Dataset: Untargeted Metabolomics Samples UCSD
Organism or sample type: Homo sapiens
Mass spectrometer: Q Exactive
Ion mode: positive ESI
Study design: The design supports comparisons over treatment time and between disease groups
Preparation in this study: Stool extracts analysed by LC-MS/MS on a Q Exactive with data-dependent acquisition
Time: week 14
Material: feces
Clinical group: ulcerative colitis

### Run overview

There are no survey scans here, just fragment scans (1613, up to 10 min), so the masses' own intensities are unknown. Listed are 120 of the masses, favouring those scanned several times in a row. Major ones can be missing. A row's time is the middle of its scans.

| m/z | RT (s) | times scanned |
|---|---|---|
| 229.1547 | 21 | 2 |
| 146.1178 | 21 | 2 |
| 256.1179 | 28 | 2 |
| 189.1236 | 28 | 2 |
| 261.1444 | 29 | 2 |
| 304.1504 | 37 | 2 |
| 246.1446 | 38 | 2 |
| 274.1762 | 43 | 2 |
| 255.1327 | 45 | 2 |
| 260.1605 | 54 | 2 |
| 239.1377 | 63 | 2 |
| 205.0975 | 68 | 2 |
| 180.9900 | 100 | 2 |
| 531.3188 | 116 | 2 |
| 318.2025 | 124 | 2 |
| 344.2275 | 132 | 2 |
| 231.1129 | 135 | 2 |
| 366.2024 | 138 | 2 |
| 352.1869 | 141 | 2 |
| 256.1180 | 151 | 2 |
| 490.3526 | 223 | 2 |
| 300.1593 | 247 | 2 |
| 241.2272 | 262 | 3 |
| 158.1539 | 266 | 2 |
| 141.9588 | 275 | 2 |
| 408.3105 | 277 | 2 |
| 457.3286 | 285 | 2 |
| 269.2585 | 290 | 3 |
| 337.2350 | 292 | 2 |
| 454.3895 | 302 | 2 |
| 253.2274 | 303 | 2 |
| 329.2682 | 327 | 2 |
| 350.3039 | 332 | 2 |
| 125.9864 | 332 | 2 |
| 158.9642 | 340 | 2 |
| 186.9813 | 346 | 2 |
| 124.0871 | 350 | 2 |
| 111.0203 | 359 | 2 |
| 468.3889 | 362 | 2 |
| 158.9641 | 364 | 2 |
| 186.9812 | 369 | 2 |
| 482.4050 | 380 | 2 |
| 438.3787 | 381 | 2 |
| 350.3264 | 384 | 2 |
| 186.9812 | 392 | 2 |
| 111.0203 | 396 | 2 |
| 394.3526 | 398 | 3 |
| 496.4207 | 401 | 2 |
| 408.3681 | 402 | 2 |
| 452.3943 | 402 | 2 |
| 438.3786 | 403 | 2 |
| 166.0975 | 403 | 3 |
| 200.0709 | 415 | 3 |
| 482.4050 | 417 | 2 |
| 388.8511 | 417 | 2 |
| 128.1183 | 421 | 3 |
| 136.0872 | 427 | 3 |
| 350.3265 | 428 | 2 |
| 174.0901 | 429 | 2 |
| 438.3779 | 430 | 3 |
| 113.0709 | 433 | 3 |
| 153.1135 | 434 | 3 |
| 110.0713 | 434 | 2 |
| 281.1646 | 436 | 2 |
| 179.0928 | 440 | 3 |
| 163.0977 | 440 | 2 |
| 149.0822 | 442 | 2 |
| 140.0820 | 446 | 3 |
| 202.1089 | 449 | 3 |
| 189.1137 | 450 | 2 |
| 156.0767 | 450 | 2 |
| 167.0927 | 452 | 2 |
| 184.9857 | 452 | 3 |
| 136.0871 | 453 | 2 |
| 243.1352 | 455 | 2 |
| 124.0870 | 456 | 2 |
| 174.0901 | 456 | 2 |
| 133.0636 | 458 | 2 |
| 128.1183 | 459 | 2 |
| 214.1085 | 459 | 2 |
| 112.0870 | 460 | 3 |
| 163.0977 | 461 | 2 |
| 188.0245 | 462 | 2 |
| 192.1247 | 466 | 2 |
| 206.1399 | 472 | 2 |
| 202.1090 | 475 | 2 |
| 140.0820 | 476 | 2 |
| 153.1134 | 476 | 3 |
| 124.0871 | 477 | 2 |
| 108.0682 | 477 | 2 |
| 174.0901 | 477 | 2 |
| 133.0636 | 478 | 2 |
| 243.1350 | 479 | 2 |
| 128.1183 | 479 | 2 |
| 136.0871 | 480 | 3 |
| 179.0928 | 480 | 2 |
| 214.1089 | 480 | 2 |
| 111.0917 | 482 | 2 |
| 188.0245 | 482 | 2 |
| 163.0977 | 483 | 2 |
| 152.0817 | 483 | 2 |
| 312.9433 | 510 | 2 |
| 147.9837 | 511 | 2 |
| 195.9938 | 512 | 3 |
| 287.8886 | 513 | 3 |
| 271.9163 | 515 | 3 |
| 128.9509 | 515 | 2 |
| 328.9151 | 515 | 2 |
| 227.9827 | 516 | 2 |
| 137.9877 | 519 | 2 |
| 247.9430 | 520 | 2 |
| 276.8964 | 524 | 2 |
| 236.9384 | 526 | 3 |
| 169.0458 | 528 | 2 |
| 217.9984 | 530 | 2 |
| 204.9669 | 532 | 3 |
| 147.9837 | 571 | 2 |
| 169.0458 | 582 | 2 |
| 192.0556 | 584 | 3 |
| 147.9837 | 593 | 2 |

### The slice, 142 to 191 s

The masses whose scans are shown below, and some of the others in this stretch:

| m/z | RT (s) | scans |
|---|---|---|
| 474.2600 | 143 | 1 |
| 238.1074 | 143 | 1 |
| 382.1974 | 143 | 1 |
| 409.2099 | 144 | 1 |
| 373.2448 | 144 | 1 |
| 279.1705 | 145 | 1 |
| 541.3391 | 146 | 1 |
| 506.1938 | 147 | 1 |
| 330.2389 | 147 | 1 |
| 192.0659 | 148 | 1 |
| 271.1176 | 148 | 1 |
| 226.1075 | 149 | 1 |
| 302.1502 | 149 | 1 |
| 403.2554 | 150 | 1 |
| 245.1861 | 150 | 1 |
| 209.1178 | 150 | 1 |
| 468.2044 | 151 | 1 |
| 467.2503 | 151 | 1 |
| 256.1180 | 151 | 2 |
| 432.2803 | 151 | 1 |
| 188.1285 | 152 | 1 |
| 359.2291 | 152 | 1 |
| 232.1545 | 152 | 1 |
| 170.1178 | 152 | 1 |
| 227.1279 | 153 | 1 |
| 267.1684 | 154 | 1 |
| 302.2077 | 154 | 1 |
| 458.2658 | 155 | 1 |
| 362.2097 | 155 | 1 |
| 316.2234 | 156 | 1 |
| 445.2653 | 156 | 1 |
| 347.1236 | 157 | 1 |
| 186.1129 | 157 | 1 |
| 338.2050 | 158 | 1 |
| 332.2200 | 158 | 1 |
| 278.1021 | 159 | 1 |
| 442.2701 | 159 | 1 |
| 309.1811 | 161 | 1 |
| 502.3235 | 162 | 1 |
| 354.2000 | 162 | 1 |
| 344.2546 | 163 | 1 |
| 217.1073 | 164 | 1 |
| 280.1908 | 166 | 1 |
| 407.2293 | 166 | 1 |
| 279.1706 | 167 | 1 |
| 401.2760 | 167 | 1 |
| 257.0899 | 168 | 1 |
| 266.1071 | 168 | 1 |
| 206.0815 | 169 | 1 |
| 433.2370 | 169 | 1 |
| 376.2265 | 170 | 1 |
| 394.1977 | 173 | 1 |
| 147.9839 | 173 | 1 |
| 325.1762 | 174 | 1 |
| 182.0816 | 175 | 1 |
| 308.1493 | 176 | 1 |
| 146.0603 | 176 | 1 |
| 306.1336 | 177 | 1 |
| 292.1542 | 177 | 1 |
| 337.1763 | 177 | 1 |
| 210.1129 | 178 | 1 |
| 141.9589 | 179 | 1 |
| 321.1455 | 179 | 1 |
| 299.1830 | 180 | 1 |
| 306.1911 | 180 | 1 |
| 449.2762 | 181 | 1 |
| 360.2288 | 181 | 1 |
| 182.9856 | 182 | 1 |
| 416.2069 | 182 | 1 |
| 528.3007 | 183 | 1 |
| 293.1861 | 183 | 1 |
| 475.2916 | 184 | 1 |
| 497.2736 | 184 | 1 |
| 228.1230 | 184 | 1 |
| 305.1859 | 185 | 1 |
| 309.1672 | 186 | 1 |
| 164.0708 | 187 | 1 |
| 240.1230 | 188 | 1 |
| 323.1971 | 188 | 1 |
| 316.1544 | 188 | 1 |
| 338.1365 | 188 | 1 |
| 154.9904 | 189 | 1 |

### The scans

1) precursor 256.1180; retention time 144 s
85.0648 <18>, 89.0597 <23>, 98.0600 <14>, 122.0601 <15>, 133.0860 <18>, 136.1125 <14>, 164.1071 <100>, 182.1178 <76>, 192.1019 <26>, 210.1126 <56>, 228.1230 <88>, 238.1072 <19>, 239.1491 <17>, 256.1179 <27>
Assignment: Ion C12H18NO5+, likely [M+H]+ of C12H17NO5; structure open. Estimated probability 0.74.
Fragment ions:
85.0648: C5H9O+
89.0597: C4H9O2+
98.0600: C5H8NO+
122.0601: C7H8NO+
133.0860: C6H13O3+
136.1125: C9H14N+
164.1071: C10H14NO+ (loss of C2H4O4)
182.1178: C10H16NO2+ (loss of C2H2O3)
192.1019: C11H14NO2+ (loss of CH2O2 + H2O)
210.1126: C11H16NO3+ (loss of CH2O2)
228.1230: C11H18NO4+ (loss of CO)
238.1072: C12H16NO4+ (loss of H2O)
256.1179: C12H18NO5+ precursor

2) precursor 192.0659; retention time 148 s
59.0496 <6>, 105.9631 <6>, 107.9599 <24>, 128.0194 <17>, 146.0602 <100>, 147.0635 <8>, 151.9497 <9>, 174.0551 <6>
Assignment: Ion C10H10NO3+, likely [M+H]+ of C10H9NO3; structure open. Estimated probability 0.94.
Fragment ions:
146.0602: C9H8NO+ (loss of CH2O2)
174.0551: C10H8NO2+ (loss of H2O)
Ranked candidates for C10H9NO3 [M+H]+:
5-hydroxyindole-3-acetic acid, O=C(O)Cc1c[nH]c2ccc(O)cc12: 0.21
(2-oxo-2,3-dihydro-1H-indol-3-yl)acetic acid, O=C(O)CC1C(O)=Nc2ccccc21: 0.09
none of these: 0.70

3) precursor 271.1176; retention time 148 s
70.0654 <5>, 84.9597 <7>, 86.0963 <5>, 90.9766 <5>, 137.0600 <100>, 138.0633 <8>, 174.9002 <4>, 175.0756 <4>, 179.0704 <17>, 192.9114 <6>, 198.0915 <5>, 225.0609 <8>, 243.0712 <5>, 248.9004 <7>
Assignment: Ion C13H19O6+, likely [M+H]+ of C13H18O6; structure open. Estimated probability 0.95.
Fragment ions:
137.0600: C8H9O2+
175.0756: C11H11O2+
179.0704: C10H11O3+ (loss of C3H8O3)
Ranked candidates for C13H18O6 [M+H]+:
COc1cc(CCC(=O)OCC(O)CO)ccc1O (in silico): 0.10
COc1ccc(CCC(=O)OCC(O)CO)cc1O (in silico): 0.04
COc1cc(CCC(=O)OC(CO)CO)ccc1O (in silico): 0.03
none of these: 0.83

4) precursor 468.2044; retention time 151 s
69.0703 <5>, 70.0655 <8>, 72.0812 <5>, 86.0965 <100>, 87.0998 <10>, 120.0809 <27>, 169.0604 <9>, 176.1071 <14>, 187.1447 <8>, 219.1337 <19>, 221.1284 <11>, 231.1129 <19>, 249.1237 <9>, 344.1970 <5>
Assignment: Tentative formulas, best first: C25H31N3O4P+, score 0.08. Fragments with one fitting formula: 169.0604 C7H9N2O3+, 120.0809 C8H10N+, 86.0965 C5H12N+, 72.0812 C4H10N+, 70.0655 C4H8N+, 69.0703 C5H9+.

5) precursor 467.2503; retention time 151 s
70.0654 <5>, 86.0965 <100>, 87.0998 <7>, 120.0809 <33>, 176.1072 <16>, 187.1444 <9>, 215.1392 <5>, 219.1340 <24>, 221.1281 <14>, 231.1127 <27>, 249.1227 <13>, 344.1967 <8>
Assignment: Ion C22H35N4O7+, likely [M+H]+ of C22H34N4O7; structure open. Estimated probability 0.99.
Fragment ions:
70.0654: C4H8N+
86.0965: C5H12N+
120.0809: C8H10N+
176.1072: C11H14NO+
187.1444: C9H19N2O2+
215.1392: C10H19N2O3+
219.1340: C9H19N2O4+
221.1281: C12H17N2O2+
231.1127: C13H15N2O2+
249.1227: C13H17N2O3+
344.1967: C19H26N3O3+
Ranked candidates for C22H34N4O7 [M+H]+:
CCC(C)C(NC(=O)C(NC(=O)C(N)Cc1ccccc1)C(C)O)C(=O)NC(CO)C(=O)O (in silico): 0.15
none of these: 0.85

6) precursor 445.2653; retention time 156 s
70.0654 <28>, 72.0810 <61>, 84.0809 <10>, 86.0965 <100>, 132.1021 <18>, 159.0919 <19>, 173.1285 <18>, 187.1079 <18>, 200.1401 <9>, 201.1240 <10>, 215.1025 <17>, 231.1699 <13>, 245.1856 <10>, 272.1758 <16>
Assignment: Ion C20H37N4O7+, likely [M+H]+ of C20H36N4O7; structure open. Estimated probability 0.93.
Fragment ions:
70.0654: C4H8N+
72.0810: C4H10N+
84.0809: C5H10N+
86.0965: C5H12N+
132.1021: C6H14NO2+
159.0919: C10H11N2+
173.1285: C8H17N2O2+
187.1079: C8H15N2O3+
200.1401: C9H18N3O2+
201.1240: C9H17N2O3+
215.1025: C9H15N2O4+
231.1699: C11H23N2O3+
245.1856: C12H25N2O3+

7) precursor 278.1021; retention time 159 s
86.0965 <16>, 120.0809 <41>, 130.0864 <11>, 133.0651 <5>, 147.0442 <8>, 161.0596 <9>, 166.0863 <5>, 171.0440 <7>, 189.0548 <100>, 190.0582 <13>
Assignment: Ion C14H16NO5+, likely [M+H]+ of C14H15NO5; structure open. Estimated probability 0.97.
Fragment ions:
120.0809: C8H10N+
130.0864: C6H12NO2+
133.0651: C9H9O+
147.0442: C9H7O2+
161.0596: C10H9O2+
166.0863: C9H12NO2+
171.0440: C11H7O2+
189.0548: C11H9O3+ (loss of C3H7NO2)
Ranked candidates for C14H15NO5 [M+H]+:
CC(NC(=O)C=CC=Cc1ccc(O)c(O)c1)C(=O)O (in silico): 0.15
CC(NC(=O)C=CC=Cc1cc(O)cc(O)c1)C(=O)O (in silico): 0.05
none of these: 0.80

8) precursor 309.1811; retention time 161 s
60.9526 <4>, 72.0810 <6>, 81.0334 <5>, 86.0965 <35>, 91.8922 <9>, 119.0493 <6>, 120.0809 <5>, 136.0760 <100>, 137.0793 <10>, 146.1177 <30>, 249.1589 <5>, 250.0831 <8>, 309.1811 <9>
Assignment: Ion C16H25N2O4+, likely [M+H]+ of C16H24N2O4; structure open. Estimated probability 0.95. Likely class: Carboxylic acids and derivatives.
Fragment ions:
72.0810: C4H10N+
81.0334: C5H5O+
86.0965: C5H12N+
119.0493: C8H7O+
120.0809: C8H10N+
136.0760: C8H10NO+
146.1177: C7H16NO2+
309.1811: C16H25N2O4+ precursor
Ranked candidates for C16H24N2O4 [M+H]+:
COC(=O)C(CC(C)C)NC(=O)C(N)Cc1ccc(O)cc1 (in silico): 0.21
none of these: 0.79

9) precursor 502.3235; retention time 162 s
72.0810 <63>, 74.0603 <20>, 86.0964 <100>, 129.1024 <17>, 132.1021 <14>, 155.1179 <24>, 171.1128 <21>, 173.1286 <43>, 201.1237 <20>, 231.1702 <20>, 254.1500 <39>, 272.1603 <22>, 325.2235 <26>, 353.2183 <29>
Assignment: Ion C23H44N5O7+, likely [M+H]+ of C23H43N5O7; structure open. Estimated probability 0.97.
Fragment ions:
72.0810: C4H10N+
74.0603: C3H8NO+
86.0964: C5H12N+
129.1024: C6H13N2O+
132.1021: C6H14NO2+
155.1179: C8H15N2O+
171.1128: C8H15N2O2+
173.1286: C8H17N2O2+
201.1237: C9H17N2O3+
231.1702: C11H23N2O3+
254.1500: C12H20N3O3+
272.1603: C12H22N3O4+
325.2235: C16H29N4O3+
353.2183: C17H29N4O4+

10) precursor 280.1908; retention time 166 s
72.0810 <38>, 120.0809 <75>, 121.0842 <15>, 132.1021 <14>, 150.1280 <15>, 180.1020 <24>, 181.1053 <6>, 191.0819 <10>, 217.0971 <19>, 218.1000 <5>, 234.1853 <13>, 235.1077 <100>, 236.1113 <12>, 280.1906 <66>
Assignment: Ion C16H26NO3+, likely [M+H]+ of C16H25NO3; structure open. Estimated probability 0.82.
Fragment ions:
72.0810: C4H10N+
120.0809: C8H10N+
132.1021: C6H14NO2+
150.1280: C10H16N+
180.1020: C10H14NO2+
234.1853: C15H24NO+ (loss of CH2O2)
280.1906: C16H26NO3+ precursor

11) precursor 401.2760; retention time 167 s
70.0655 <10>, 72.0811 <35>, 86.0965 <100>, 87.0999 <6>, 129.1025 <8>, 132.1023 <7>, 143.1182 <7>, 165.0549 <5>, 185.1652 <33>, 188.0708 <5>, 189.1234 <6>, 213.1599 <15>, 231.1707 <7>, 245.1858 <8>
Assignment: Ion C19H37N4O5+, likely [M+H]+ of C19H36N4O5; structure open. Estimated probability 0.95.
Fragment ions:
70.0655: C4H8N+
72.0811: C4H10N+
86.0965: C5H12N+
129.1025: C6H13N2O+
132.1023: C6H14NO2+
143.1182: C7H15N2O+
165.0549: C9H9O3+
185.1652: C10H21N2O+
188.0708: C11H10NO2+
189.1234: C8H17N2O3+
213.1599: C11H21N2O2+
231.1707: C11H23N2O3+
245.1858: C12H25N2O3+

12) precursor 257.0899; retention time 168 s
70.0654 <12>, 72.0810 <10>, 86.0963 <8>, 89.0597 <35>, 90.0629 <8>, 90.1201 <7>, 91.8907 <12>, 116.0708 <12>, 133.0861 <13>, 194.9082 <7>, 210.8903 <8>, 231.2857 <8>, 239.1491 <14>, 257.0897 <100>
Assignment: Composition C12H14N2NaO3+; not identified further. Another ion of the same compound would help confirm this. Estimated probability 0.97.
Fragment ions:
70.0654: C4H8N+
72.0810: C4H10N+
116.0708: C5H10NO2+
257.0897: C12H14N2NaO3+ precursor

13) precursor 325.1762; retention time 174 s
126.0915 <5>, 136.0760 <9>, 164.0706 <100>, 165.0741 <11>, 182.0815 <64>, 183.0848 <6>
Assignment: Tentative composition C16H25N2O5+. This spectrum alone may not be enough to confirm it. Estimated probability 0.63.
Fragment ions:
126.0915: C7H12NO+
136.0760: C8H10NO+
164.0706: C9H10NO2+
182.0815: C9H12NO3+

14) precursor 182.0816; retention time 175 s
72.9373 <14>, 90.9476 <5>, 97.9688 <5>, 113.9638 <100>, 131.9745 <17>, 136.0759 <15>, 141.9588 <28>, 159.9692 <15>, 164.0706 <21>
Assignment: Tentative composition C9H12NO3+. Some main peaks are unassigned, so the spectrum may be mixed.

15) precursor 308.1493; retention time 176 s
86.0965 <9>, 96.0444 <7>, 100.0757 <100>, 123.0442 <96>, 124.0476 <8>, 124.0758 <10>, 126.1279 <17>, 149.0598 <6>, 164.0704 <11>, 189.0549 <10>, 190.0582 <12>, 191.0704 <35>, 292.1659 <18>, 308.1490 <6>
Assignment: Composition C16H22NO5+; not identified further. Estimated probability 0.93.
Fragment ions:
86.0965: C5H12N+
96.0444: C5H6NO+
100.0757: C5H10NO+
123.0442: C7H7O2+
124.0758: C7H10NO+
126.1279: C8H16N+
149.0598: C9H9O2+
164.0704: C9H10NO2+
189.0549: C11H9O3+
191.0704: C11H11O3+
308.1490: C16H22NO5+ precursor

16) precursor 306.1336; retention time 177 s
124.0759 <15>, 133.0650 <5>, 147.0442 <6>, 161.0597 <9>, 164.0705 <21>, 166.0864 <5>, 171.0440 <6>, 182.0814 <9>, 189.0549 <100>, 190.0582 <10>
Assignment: Ion C16H20NO5+, likely [M+H]+ of C16H19NO5; structure open. Estimated probability 0.96.
Fragment ions:
124.0759: C7H10NO+
133.0650: C9H9O+
147.0442: C9H7O2+
161.0597: C10H9O2+
164.0705: C9H10NO2+
166.0864: C9H12NO2+
171.0440: C11H7O2+
182.0814: C9H12NO3+
189.0549: C11H9O3+
Ranked candidates for C16H19NO5 [M+H]+:
CC(C)C(NC(=O)C=CC=Cc1ccc(O)c(O)c1)C(=O)O (in silico): 0.15
CC(C)C(NC(=O)C=CC=Cc1cc(O)cc(O)c1)C(=O)O (in silico): 0.06
none of these: 0.79

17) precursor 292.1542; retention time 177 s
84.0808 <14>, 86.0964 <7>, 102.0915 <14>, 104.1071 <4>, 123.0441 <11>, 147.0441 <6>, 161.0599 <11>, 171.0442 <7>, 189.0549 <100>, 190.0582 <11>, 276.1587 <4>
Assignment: Composition C16H22NO4+; not identified further. Estimated probability 0.98.
Fragment ions:
84.0808: C5H10N+
86.0964: C5H12N+
102.0915: C5H12NO+
104.1071: C5H14NO+
123.0441: C7H7O2+
147.0441: C9H7O2+
161.0599: C10H9O2+
189.0549: C11H9O3+

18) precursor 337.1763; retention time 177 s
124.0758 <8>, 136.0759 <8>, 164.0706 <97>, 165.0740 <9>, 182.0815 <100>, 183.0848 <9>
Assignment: Ion C17H25N2O5+, likely [M+H]+ of C17H24N2O5; structure open. This scan alone may not settle the call. Estimated probability 0.74.
Fragment ions:
124.0758: C7H10NO+
136.0759: C8H10NO+
164.0706: C9H10NO2+
182.0815: C9H12NO3+

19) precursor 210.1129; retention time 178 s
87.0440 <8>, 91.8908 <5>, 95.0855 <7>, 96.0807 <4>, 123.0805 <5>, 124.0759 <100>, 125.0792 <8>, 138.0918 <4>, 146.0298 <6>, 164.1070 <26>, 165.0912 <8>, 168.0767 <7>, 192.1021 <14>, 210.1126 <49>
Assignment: Ion C11H16NO3+, likely [M+H]+ of C11H15NO3; structure open. Estimated probability 0.76.
Fragment ions:
87.0440: C4H7O2+
95.0855: C7H11+
96.0807: C6H10N+
123.0805: C8H11O+ (loss of C3H5NO2)
124.0759: C7H10NO+ (loss of C4H6O2)
138.0918: C8H12NO+ (loss of C3H4O2)
164.1070: C10H14NO+ (loss of CH2O2)
165.0912: C10H13O2+ (loss of CH3NO)
192.1021: C11H14NO2+ (loss of H2O)
210.1126: C11H16NO3+ precursor

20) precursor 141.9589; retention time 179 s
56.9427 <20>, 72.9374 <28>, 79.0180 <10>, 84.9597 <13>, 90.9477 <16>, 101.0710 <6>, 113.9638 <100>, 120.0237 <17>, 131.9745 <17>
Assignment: Reads as inorganic or metal-containing ion. Estimated probability 0.80.

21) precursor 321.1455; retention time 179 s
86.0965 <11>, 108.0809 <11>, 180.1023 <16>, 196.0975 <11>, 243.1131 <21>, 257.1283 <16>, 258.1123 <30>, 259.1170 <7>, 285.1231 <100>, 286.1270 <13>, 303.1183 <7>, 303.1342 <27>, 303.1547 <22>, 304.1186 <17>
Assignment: Ion C16H21N2O5+, likely [M+H]+ of C16H20N2O5; structure open. Estimated probability 0.85.
Fragment ions:
86.0965: C5H12N+
108.0809: C7H10N+
180.1023: C10H14NO2+
196.0975: C10H14NO3+
243.1131: C14H15N2O2+ (loss of C2H6O3)
257.1283: C15H17N2O2+ (loss of CH2O2 + H2O)
258.1123: C15H16NO3+ (loss of CH5NO2)
285.1231: C16H17N2O3+ (loss of 2 H2O)
303.1342: C16H19N2O4+ (loss of H2O)
304.1186: C16H18NO5+ (loss of NH3)

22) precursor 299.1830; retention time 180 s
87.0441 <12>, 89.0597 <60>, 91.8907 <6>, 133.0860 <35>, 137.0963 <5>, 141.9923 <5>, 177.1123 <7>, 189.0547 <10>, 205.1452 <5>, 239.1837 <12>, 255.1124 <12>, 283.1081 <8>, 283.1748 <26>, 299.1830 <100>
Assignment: Fragments with one fitting formula: 133.0860 C6H13O3+, 89.0597 C4H9O2+, 87.0441 C4H7O2+.

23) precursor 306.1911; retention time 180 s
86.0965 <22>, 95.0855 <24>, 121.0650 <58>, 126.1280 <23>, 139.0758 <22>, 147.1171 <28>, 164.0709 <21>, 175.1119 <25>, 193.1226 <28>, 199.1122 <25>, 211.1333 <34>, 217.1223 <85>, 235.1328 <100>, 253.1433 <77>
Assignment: Composition C14H28NO6+; not identified further. Estimated probability 0.99.
Fragment ions:
95.0855: C7H11+
121.0650: C8H9O+
139.0758: C8H11O2+
147.1171: C11H15+
164.0709: C9H10NO2+
175.1119: C12H15O+
193.1226: C12H17O2+
211.1333: C12H19O3+
217.1223: C14H17O2+
235.1328: C14H19O3+
253.1433: C14H21O4+ (loss of 2 H2O + NH3)

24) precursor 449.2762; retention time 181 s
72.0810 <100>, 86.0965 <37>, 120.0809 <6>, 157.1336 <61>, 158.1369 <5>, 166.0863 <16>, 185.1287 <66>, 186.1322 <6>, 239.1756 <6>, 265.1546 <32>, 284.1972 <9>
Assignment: Ion C23H37N4O5+, likely [M+H]+ of C23H36N4O5; structure open. Estimated probability 0.99.
Fragment ions:
72.0810: C4H10N+
86.0965: C5H12N+
120.0809: C8H10N+
157.1336: C8H17N2O+
166.0863: C9H12NO2+
185.1287: C9H17N2O2+
239.1756: C13H23N2O2+
265.1546: C14H21N2O3+
284.1972: C14H26N3O3+

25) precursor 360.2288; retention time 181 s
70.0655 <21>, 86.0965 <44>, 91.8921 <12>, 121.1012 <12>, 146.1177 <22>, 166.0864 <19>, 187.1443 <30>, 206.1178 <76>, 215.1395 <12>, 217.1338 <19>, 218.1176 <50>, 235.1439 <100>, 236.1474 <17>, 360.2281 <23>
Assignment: Tentative composition C20H30N3O3+. Estimated probability 0.73.
Fragment ions:
70.0655: C4H8N+
86.0965: C5H12N+
121.1012: C9H13+
146.1177: C7H16NO2+
166.0864: C9H12NO2+
187.1443: C9H19N2O2+
206.1178: C12H16NO2+
215.1395: C10H19N2O3+
217.1338: C13H17N2O+
218.1176: C13H16NO2+
235.1439: C13H19N2O2+
360.2281: C20H30N3O3+ precursor

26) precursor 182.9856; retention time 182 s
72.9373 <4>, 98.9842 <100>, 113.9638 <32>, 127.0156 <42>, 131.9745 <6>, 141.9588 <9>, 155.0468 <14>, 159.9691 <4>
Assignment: Reads as inorganic or metal-containing ion. Estimated probability 0.80.

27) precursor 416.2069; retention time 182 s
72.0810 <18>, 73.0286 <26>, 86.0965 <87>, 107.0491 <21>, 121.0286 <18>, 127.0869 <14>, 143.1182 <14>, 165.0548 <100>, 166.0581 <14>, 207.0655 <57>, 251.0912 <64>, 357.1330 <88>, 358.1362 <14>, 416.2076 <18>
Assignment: Tentative composition C23H30NO6+. Estimated probability 0.78.
Fragment ions:
72.0810: C4H10N+
73.0286: C3H5O2+
86.0965: C5H12N+
107.0491: C7H7O+
121.0286: C7H5O2+
165.0548: C9H9O3+
207.0655: C11H11O4+
251.0912: C13H15O5+
357.1330: C20H21O6+ (loss of C3H9N)
416.2076: C23H30NO6+ precursor

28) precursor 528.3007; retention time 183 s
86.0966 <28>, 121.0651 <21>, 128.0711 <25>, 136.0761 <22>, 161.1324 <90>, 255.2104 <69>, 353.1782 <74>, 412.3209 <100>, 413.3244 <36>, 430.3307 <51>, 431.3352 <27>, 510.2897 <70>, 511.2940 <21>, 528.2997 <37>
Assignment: Mass differences fit H2O to 510.2897. Fragments with one fitting formula: 161.1324 C12H17+, 136.0761 C8H10NO+, 128.0711 C6H10NO2+, 121.0651 C8H9O+, 86.0966 C5H12N+.

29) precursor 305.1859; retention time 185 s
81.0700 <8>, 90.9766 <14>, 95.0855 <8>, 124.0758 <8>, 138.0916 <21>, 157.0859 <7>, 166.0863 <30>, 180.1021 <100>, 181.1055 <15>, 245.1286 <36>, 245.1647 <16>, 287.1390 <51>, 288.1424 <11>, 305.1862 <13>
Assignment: Tentative composition C17H25N2O3+. Estimated probability 0.61.
Fragment ions:
81.0700: C6H9+
95.0855: C7H11+
124.0758: C7H10NO+
138.0916: C8H12NO+
157.0859: C8H13O3+
166.0863: C9H12NO2+
180.1021: C10H14NO2+
245.1286: C14H17N2O2+ (loss of C3H8O)
245.1647: C15H21N2O+ (loss of C2H4O2)
305.1862: C17H25N2O3+ precursor

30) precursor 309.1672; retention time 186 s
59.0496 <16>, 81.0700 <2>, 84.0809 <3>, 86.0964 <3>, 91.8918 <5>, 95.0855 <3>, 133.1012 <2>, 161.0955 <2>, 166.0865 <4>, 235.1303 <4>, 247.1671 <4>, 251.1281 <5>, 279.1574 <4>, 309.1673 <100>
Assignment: Mass differences fit CH2O to 279.1574. Fragments with one fitting formula: 133.1012 C10H13+, 95.0855 C7H11+, 86.0964 C5H12N+, 84.0809 C5H10N+, 81.0700 C6H9+, 59.0496 C3H7O+.

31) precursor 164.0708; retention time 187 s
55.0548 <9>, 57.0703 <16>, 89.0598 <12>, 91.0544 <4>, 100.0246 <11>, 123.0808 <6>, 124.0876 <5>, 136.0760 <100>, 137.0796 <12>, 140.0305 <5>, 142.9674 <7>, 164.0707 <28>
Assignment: Composition C9H10NO2+; not identified further. This scan alone may not settle the call. Estimated probability 0.98.
Fragment ions:
55.0548: C4H7+
91.0544: C7H7+ (loss of C2H3NO2)
136.0760: C8H10NO+ (loss of CO)
164.0707: C9H10NO2+ precursor
Ranked candidates for C9H11NO3 [M+H-H2O]+:
Tyrosine, NC(Cc1ccc(O)cc1)C(=O)O: 0.13
none of these: 0.87

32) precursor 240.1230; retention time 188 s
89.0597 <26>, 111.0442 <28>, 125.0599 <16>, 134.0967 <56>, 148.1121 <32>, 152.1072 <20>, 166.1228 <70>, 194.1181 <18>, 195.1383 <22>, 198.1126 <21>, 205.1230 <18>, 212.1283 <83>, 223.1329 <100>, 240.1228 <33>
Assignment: Composition C12H18NO4+; not identified further. Estimated probability 0.98.
Fragment ions:
89.0597: C4H9O2+
111.0442: C6H7O2+
125.0599: C7H9O2+
134.0967: C9H12N+
148.1121: C10H14N+ (loss of C2H4O4)
152.1072: C9H14NO+ (loss of C3H4O3)
166.1228: C10H16NO+ (loss of C2H2O3)
194.1181: C11H16NO2+ (loss of CH2O2)
198.1126: C10H16NO3+ (loss of C2H2O)
212.1283: C11H18NO3+ (loss of CO)
240.1228: C12H18NO4+ precursor

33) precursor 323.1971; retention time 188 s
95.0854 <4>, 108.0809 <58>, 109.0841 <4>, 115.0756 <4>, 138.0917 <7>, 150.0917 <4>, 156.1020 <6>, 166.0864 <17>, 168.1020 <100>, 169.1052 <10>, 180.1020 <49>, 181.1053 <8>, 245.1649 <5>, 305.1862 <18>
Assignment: Tentative composition C17H27N2O4+. Estimated probability 0.64.
Fragment ions:
95.0854: C7H11+
108.0809: C7H10N+
115.0756: C6H11O2+
138.0917: C8H12NO+
150.0917: C9H12NO+
156.1020: C8H14NO2+
166.0864: C9H12NO2+
168.1020: C9H14NO2+
180.1020: C10H14NO2+
245.1649: C15H21N2O+ (loss of C2H6O3)
305.1862: C17H25N2O3+ (loss of H2O)

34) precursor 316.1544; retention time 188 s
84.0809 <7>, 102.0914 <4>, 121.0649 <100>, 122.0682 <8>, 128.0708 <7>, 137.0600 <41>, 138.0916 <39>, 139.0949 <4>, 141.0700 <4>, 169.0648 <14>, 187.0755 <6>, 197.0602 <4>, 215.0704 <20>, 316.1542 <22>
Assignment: Ion C18H22NO4+, likely [M+H]+ of C18H21NO4; structure open. Estimated probability 0.98. Likely class: Phenols.
Fragment ions:
84.0809: C5H10N+
102.0914: C5H12NO+
121.0649: C8H9O+
128.0708: C6H10NO2+
137.0600: C8H9O2+
138.0916: C8H12NO+
141.0700: C11H9+
169.0648: C12H9O+
187.0755: C12H11O2+
197.0602: C13H9O2+
215.0704: C13H11O3+
316.1542: C18H22NO4+ precursor
Ranked candidates for C18H21NO4 [M+H]+:
n-dihydroferuloyltyramine, COc1cc(CCC(=O)NCCc2ccc(O)cc2)ccc1O: 0.45
none of these: 0.55

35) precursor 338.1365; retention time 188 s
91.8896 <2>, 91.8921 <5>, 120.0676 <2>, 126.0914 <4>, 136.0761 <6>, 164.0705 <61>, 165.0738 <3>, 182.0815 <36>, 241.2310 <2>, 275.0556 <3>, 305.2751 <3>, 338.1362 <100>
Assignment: Elutes with scan 34, and the two masses fit one molecule, C18H21NO4, as [M+H]+ there and [M+Na]+ here. The ion is then C18H21NNaO4+.
Fragment ions:
126.0914: C7H12NO+
136.0761: C8H10NO+
164.0705: C9H10NO2+
182.0815: C9H12NO3+
338.1362: C18H21NNaO4+ precursor

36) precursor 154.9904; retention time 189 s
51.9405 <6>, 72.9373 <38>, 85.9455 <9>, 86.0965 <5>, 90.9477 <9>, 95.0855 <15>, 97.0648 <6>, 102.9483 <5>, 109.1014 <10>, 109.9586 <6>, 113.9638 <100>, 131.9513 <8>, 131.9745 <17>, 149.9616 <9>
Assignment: Reads as inorganic or metal-containing ion. Estimated probability 0.80.

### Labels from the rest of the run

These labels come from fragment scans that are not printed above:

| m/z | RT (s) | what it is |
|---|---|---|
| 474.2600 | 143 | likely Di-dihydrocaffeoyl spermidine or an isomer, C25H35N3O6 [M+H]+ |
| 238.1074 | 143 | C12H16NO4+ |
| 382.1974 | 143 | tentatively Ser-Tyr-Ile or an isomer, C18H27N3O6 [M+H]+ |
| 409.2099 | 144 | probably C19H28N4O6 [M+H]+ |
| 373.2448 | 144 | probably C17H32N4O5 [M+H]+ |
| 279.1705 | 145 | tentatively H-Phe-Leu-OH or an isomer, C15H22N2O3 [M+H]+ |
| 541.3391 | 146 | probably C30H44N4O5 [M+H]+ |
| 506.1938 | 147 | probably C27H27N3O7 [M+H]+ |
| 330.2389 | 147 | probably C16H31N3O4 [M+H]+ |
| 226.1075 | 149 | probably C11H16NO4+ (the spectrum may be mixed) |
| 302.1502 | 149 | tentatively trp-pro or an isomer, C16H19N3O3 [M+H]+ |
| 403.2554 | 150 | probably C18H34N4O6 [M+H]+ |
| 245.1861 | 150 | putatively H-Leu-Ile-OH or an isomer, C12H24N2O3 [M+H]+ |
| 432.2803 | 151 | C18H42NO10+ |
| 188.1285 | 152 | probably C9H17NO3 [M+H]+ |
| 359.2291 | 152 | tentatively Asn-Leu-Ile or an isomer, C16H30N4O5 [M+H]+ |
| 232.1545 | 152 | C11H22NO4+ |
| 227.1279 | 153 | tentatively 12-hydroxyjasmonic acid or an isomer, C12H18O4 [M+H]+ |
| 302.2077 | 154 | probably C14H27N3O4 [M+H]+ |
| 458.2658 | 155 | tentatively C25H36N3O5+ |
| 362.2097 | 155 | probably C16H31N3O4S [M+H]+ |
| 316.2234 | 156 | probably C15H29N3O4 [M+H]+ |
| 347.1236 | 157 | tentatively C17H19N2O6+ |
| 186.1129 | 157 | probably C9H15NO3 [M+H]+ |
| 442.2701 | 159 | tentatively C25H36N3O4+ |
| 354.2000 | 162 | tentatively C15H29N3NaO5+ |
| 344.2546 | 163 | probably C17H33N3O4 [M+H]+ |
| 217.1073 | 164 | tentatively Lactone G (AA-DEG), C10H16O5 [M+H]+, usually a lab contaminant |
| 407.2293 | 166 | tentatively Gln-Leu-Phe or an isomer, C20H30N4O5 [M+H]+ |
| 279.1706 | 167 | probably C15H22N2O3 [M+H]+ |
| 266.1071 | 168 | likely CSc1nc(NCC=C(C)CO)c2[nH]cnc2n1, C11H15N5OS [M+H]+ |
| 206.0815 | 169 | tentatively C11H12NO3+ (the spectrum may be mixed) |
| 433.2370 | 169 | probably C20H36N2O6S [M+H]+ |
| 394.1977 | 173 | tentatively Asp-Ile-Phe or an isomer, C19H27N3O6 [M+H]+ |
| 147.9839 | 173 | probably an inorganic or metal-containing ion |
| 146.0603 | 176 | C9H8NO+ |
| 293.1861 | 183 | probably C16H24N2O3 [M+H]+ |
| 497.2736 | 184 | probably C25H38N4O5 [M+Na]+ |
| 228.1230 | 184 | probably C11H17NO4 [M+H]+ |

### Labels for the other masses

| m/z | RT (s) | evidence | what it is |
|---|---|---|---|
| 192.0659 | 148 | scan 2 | probably C10H9NO3 [M+H]+ |
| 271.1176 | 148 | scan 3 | probably C13H18O6 [M+H]+ |
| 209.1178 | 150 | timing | probably [M+H-H2O]+ of the molecule that gives 227.1279 (tentatively 12-hydroxyjasmonic acid or an isomer) |
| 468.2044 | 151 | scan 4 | unknown |
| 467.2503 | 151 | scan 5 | probably C22H34N4O7 [M+H]+ |
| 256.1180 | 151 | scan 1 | probably C12H17NO5 [M+H]+ |
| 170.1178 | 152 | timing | probably [M+H-H2O]+ of the molecule that gives 188.1285 (C9H17NO3) |
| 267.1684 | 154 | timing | probably [M+Na]+ of the molecule that gives 245.1861 (putatively H-Leu-Ile-OH or an isomer) |
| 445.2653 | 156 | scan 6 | probably C20H36N4O7 [M+H]+ |
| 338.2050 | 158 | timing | probably [M+Na]+ of the molecule that gives 316.2234 (C15H29N3O4) |
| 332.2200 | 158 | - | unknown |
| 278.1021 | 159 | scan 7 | probably C14H15NO5 [M+H]+ |
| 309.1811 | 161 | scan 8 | probably C16H24N2O4 [M+H]+ |
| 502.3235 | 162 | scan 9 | probably C23H43N5O7 [M+H]+ |
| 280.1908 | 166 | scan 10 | probably C16H25NO3 [M+H]+ |
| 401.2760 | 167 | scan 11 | probably C19H36N4O5 [M+H]+ |
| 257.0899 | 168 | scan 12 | probably C12H14N2NaO3+ |
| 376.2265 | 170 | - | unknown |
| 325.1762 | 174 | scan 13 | tentatively C16H25N2O5+ |
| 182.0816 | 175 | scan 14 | tentatively C9H12NO3+ (the spectrum may be mixed) |
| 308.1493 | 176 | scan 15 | C16H22NO5+ |
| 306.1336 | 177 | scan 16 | probably C16H19NO5 [M+H]+ |
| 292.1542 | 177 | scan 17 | C16H22NO4+ |
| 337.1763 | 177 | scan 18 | probably C17H24N2O5 [M+H]+ |
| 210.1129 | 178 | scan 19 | probably C11H15NO3 [M+H]+ |
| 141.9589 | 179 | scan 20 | probably an inorganic or metal-containing ion |
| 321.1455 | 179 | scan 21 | probably C16H20N2O5 [M+H]+ |
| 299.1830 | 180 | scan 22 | unknown |
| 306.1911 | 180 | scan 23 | C14H28NO6+ |
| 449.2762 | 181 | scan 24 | probably C23H36N4O5 [M+H]+ |
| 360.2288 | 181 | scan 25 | tentatively C20H30N3O3+ |
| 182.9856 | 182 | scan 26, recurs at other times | probably an inorganic or metal-containing ion (perhaps background, or a peak's tail) |
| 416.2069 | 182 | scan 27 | tentatively C23H30NO6+ |
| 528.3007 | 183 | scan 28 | unknown |
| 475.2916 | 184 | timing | probably [M+H]+ of the molecule that gives 497.2736 (C25H38N4O5) |
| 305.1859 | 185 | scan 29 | tentatively C17H25N2O3+ |
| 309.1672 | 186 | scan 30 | unknown |
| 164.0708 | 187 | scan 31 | probably C9H10NO2+ |
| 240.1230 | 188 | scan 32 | C12H18NO4+ |
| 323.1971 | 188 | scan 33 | tentatively C17H27N2O4+ |
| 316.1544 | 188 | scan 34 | probably C18H21NO4 [M+H]+ |
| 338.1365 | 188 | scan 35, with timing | probably [M+Na]+ of the molecule that gives 316.1544 (C18H21NO4) |
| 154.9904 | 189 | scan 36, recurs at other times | probably an inorganic or metal-containing ion (perhaps background, or a peak's tail) |

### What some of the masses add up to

- At 150 s, 2 masses probably come from one molecule, putatively H-Leu-Ile-OH or an isomer (C12H24N2O3): 245.1861 [M+H]+ and 267.1684 [M+Na]+.
- At 152 s, 2 masses probably come from one molecule, C9H17NO3: 188.1285 [M+H]+ and 170.1178 [M+H-H2O]+.
- At 153 s, 2 masses probably come from one molecule, tentatively 12-hydroxyjasmonic acid or an isomer (C12H18O4): 227.1279 [M+H]+ and 209.1178 [M+H-H2O]+.
- At 156 s, 2 masses probably come from one molecule, C15H29N3O4: 316.2234 [M+H]+ and 338.2050 [M+Na]+.
- At 184 s, 2 masses probably come from one molecule, C25H38N4O5: 497.2736 [M+Na]+ and 475.2916 [M+H]+.
- At 188 s, 2 masses probably come from one molecule, C18H21NO4: 316.1544 [M+H]+ and 338.1365 [M+Na]+.